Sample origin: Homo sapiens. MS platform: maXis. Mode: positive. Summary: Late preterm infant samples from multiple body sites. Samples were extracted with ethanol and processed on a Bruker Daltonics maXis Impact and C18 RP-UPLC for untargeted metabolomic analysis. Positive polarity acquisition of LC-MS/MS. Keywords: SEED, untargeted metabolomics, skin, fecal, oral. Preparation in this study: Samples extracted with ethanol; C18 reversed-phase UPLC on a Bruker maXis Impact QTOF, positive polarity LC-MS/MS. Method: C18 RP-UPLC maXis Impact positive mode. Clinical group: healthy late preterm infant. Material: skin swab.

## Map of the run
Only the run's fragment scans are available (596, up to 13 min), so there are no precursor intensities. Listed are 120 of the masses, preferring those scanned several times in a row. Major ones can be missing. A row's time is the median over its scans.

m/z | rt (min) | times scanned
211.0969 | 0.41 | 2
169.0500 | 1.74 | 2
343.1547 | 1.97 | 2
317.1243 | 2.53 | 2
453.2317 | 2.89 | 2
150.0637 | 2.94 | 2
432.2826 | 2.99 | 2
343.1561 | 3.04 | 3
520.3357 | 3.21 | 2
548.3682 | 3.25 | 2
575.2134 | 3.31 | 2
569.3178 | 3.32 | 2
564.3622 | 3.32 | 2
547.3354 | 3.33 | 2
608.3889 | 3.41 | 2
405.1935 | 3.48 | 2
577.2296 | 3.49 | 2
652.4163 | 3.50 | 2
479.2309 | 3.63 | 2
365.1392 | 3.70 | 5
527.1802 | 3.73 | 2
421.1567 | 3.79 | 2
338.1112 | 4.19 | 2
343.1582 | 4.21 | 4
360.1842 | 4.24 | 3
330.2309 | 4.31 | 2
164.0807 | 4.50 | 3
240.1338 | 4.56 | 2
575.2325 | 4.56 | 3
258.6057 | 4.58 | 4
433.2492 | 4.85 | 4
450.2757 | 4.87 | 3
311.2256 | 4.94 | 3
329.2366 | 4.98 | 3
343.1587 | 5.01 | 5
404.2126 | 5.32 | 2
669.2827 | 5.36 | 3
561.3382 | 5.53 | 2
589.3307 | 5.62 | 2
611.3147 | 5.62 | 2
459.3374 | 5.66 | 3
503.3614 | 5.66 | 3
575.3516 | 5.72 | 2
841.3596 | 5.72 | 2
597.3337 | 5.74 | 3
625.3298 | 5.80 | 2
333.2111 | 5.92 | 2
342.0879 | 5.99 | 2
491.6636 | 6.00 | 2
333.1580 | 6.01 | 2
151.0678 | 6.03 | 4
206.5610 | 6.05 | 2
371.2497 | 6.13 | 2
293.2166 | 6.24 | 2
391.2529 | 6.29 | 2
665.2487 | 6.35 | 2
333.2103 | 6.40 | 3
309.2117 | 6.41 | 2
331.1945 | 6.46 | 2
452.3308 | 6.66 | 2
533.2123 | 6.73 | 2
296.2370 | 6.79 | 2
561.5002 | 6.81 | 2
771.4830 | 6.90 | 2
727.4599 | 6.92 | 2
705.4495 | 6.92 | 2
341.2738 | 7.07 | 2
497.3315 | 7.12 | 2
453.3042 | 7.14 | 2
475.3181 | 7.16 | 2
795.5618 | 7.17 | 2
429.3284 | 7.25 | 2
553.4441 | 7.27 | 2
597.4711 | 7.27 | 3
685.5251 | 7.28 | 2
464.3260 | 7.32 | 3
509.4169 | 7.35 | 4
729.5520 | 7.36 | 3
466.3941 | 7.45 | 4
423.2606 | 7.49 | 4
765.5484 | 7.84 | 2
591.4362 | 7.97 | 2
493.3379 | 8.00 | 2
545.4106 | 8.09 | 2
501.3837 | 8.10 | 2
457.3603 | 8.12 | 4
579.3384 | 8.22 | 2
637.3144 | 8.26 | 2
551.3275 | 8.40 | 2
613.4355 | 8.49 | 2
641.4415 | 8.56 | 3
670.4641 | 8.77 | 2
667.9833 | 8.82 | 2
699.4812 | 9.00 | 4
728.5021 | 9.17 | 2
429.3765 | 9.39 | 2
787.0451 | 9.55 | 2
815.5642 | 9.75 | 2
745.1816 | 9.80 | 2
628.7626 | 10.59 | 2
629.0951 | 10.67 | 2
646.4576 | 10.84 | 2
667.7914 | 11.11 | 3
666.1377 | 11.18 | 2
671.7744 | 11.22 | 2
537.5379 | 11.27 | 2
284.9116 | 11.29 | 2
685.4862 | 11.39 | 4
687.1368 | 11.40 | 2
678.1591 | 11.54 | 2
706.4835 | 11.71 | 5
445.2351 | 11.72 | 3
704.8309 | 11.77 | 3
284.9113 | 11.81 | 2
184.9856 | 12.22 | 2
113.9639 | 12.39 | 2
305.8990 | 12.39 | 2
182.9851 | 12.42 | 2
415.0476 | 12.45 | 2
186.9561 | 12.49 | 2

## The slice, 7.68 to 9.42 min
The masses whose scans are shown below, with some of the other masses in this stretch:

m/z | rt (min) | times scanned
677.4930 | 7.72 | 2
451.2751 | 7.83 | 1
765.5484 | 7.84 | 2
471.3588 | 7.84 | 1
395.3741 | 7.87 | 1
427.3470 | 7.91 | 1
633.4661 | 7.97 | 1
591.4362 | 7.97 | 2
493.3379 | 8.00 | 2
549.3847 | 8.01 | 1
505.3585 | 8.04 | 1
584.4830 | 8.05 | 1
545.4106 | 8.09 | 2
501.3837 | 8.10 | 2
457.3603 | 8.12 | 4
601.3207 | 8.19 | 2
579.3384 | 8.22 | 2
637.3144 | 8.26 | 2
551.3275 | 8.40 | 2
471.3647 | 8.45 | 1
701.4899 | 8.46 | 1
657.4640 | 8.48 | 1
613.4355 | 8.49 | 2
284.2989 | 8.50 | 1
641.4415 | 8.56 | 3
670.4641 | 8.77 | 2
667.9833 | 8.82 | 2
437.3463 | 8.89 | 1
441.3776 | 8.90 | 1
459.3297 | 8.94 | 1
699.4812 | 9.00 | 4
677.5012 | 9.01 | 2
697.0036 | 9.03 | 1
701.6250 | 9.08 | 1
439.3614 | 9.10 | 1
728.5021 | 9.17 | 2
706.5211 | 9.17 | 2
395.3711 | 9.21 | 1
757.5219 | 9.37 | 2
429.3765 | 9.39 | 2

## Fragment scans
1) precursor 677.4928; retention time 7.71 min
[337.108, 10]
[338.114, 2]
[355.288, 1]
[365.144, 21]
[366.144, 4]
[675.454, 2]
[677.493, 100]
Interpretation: Formula candidates: C40H70O6P+ 0.11. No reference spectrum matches.

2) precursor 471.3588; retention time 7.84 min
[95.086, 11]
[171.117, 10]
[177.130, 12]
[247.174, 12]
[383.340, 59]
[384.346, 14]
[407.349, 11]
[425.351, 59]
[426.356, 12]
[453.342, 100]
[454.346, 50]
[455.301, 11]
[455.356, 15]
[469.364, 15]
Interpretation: Best ion formula, uncertain: C29H47N2O3+. A better scan would help confirm this.

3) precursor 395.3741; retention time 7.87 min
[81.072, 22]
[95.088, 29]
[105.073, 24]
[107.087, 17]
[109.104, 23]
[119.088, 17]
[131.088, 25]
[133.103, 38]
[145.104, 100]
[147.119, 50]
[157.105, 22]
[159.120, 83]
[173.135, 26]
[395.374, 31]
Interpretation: Fragments with one fitting formula: 107.087 C8H11+. Formula: undetermined. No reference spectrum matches.

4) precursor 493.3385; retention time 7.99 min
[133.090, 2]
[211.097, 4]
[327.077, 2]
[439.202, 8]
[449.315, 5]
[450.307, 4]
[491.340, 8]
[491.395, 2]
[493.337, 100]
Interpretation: Best ion formula, uncertain: C29H46N2NaO3+. This ion alone may not settle the call.

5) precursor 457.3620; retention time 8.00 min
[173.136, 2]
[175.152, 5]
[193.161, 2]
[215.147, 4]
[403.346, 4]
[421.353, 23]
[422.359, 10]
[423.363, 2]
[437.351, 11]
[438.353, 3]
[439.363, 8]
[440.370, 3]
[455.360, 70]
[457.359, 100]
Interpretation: Best ion formula, uncertain: C30H47O3+. What was isolated is the M+2 isotope of that ion.

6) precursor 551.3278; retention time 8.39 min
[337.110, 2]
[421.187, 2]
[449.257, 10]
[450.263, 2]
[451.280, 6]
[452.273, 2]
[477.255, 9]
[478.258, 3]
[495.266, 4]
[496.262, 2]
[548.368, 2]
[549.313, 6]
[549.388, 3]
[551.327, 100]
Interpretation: C33H44FN2O4+; most likely C33H43FN2O4 as [M+H]+. No structure assigned. A better scan would help confirm this. (p = 0.70).
Candidates for C33H43FN2O4 [M+H]+, with the chance of each:
- Cc1nc2c(cc(C3CCC(C)(C)CC3)n2C)c(-c2cc(F)c3c(c2C)CCCO3)c1C(OC(C)(C)C)C(=O)O (27%)
- something else (73%)
Peak assignments:
- 551.327: precursor
- 495.266: C29H36FN2O4+ (C4H8 lost)
- 477.255: C29H34FN2O3+ (C4H10O lost)
- 452.273: C32H35FN+

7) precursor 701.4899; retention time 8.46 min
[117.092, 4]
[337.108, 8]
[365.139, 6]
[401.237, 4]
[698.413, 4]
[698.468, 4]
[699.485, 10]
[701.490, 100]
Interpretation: Best ion formula, uncertain: C36H70NaO11+. A better scan would help confirm this.

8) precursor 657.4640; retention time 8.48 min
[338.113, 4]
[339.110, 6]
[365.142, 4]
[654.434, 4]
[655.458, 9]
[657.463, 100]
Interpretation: Best ion formula, uncertain: C34H66NaO10+. A better scan would help confirm this.

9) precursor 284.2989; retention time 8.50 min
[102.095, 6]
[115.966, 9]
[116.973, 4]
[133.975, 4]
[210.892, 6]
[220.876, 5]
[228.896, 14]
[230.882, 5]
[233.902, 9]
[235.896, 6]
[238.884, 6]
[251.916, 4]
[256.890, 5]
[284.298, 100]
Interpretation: Reads as inorganic or metal-containing ion. (p = 0.80)

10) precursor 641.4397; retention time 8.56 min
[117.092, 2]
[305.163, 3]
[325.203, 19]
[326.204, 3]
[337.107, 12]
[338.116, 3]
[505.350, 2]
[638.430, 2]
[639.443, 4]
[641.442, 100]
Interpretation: Formula candidates: C37H62NaO7+ 0.16; C39H61O7+ 0.11. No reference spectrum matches.

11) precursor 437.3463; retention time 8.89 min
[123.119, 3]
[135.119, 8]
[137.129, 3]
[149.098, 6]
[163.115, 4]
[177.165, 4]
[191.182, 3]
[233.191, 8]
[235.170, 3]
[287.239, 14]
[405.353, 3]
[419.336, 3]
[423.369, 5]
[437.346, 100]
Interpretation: Ion formula C30H45O2+; adduct and structure open. A better scan would help confirm this. (p = 0.92).
Peak assignments:
- 437.346: precursor
- 419.336: C30H43O+ (H2O lost)
- 287.239: C20H31O+
- 235.170: C15H23O2+
- 233.191: C16H25O+
- 191.182: C14H23+
- 177.165: C13H21+
- 149.098: C10H13O+
- 135.119: C10H15+
- 123.119: C9H15+

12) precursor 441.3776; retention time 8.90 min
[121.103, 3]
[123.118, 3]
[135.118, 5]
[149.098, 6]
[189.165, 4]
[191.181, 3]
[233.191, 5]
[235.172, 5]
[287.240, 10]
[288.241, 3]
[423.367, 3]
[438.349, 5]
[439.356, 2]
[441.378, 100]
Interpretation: Best ion formula, uncertain: C30H49O2+. A better scan would help confirm this. (p = 0.79).
Candidates for C30H48O2 [M+H]+, with the chance of each:
- 11-oxo-alpha-amyrin, CC1CCC2(C)CCC3(C)C(=CC(=O)C4C5(C)CCC(O)C(C)(C)C5CCC43C)C2C1C (11%)
- 11-oxo-beta-amyrin, CC1(C)CCC2(C)CCC3(C)C(=CC(=O)C4C5(C)CCC(O)C(C)(C)C5CCC43C)C2C1 (9%)
- something else (80%)
Peak assignments:
- 441.378: precursor
- 423.367: C30H47O+ (H2O lost)
- 287.240: C20H31O+
- 235.172: C15H23O2+
- 233.191: C16H25O+
- 191.181: C14H23+
- 189.165: C14H21+
- 149.098: C10H13O+
- 135.118: C10H15+
- 123.118: C9H15+
- 121.103: C9H13+

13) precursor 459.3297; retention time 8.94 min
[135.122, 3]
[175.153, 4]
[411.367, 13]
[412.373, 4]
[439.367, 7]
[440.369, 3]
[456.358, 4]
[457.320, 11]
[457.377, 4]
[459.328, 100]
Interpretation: Best ion formula, uncertain: C30H44NaO2+. This ion alone may not settle the call.

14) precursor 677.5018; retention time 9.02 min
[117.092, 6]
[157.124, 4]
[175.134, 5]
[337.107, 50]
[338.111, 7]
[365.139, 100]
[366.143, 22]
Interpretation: Best ion formula, uncertain: C37H70N2NaO7+. A better scan would help confirm this.

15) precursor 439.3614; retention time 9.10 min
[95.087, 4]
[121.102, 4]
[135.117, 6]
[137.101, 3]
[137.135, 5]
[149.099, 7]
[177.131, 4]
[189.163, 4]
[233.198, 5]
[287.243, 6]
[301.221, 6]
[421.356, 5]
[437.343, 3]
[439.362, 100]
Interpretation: Ion formula C30H47O2+; adduct and structure open. A better scan would help confirm this.

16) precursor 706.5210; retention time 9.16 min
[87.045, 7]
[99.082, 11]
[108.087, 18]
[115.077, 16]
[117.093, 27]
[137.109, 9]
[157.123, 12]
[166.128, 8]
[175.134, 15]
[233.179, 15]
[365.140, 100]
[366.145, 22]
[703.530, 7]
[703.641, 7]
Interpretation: Best ion formula, uncertain: C41H73NO6P+. This ion alone may not settle the call.

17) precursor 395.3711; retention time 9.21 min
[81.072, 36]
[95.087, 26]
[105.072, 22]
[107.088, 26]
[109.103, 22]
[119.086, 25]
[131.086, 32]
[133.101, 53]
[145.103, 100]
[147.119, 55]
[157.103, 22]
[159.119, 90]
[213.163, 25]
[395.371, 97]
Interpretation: Best ion formula, uncertain: C29H47+. (p = 0.88).
Candidates, with the chance of each:
- Ikshusterol, CCC(CCC(C)C1CCC2C3C(O)C=C4CC(O)CCC4(C)C3CCC12C)C(C)C as [M+H-2H2O]+ (19%)
- Stigmast-4-ene-3,6-diol, CCC(CCC(C)C1CCC2C3CC(O)C4=CC(O)CCC4(C)C3CCC12C)C(C)C as [M+H-2H2O]+ (4%)
- CCC(CCC(C)C1CCC2C3C=CC4=CC=CCC4(C)C3CCC12C)C(C)C as [M+H]+ (4%)
- something else (73%)
Peak assignments:
- 395.371: precursor
- 213.163: C16H21+
- 157.103: C12H13+
- 147.119: C11H15+
- 145.103: C11H13+
- 133.101: C10H13+
- 131.086: C10H11+
- 119.086: C9H11+
- 109.103: C8H13+
- 107.088: C8H11+
- 105.072: C8H9+
- 95.087: C7H11+

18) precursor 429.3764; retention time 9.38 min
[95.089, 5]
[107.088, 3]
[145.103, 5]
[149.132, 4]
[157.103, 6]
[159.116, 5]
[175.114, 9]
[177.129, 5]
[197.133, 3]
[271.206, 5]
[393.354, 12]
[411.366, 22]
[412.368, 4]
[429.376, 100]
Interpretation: C29H49O2+; most likely C29H48O2 as [M+H]+. No structure assigned. (p = 0.78).
Candidates for C29H48O2 [M+H]+, with the chance of each:
- CCC(CCC(C)C1CCC2C3C(=O)C=C4CC(O)CCC4(C)C3CCC12C)C(C)C (12%)
- CCC(CCC(C)C1CCC2C3C(C=O)=C4CC(O)CCC4(C)C3CCC12C)C(C)C (8%)
- Stigmastane-3,6-dione, CCC(CCC(C)C1CCC2C3CC(=O)C4CC(=O)CCC4(C)C3CCC12C)C(C)C (4%)
- something else (76%)
Peak assignments:
- 429.376: precursor
- 411.366: C29H47O+ (H2O lost)
- 393.354: C29H45+ (2 H2O lost)
- 271.206: C19H27O+
- 197.133: C15H17+
- 177.129: C12H17O+
- 175.114: C12H15O+
- 159.116: C12H15+
- 157.103: C12H13+
- 149.132: C11H17+
- 145.103: C11H13+
- 107.088: C8H11+

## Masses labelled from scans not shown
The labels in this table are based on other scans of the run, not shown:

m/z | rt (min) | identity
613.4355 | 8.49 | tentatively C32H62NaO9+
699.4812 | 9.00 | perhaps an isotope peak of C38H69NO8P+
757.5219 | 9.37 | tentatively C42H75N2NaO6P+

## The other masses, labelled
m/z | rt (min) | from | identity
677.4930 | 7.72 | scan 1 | unlabelled
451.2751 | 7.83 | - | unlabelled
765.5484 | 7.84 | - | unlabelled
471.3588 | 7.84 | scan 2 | tentatively C29H47N2O3+
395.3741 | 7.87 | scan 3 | unlabelled
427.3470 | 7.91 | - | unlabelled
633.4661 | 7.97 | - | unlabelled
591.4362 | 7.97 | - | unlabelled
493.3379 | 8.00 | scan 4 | tentatively C29H46N2NaO3+
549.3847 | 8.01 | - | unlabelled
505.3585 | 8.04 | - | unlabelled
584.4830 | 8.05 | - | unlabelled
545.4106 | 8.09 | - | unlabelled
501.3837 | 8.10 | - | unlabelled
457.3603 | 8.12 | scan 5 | perhaps an isotope peak of C30H47O3+
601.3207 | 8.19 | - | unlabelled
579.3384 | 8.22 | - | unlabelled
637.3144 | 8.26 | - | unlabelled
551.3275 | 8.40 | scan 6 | probably C33H43FN2O4 [M+H]+
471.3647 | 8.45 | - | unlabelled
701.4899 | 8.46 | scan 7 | tentatively C36H70NaO11+
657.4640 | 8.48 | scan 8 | tentatively C34H66NaO10+
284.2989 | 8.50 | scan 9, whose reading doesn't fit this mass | unlabelled
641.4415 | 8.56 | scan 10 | unlabelled
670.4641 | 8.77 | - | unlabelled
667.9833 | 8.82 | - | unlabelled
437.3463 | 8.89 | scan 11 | probably C30H45O2+
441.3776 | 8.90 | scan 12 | tentatively C30H49O2+
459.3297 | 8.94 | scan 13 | tentatively C30H44NaO2+
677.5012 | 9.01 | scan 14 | tentatively C37H70N2NaO7+
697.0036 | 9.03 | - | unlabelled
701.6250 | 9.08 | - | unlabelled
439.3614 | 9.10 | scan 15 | probably C30H47O2+
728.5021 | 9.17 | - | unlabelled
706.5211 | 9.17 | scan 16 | tentatively C41H73NO6P+
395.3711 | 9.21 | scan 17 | tentatively C29H47+
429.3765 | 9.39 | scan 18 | probably C29H48O2 [M+H]+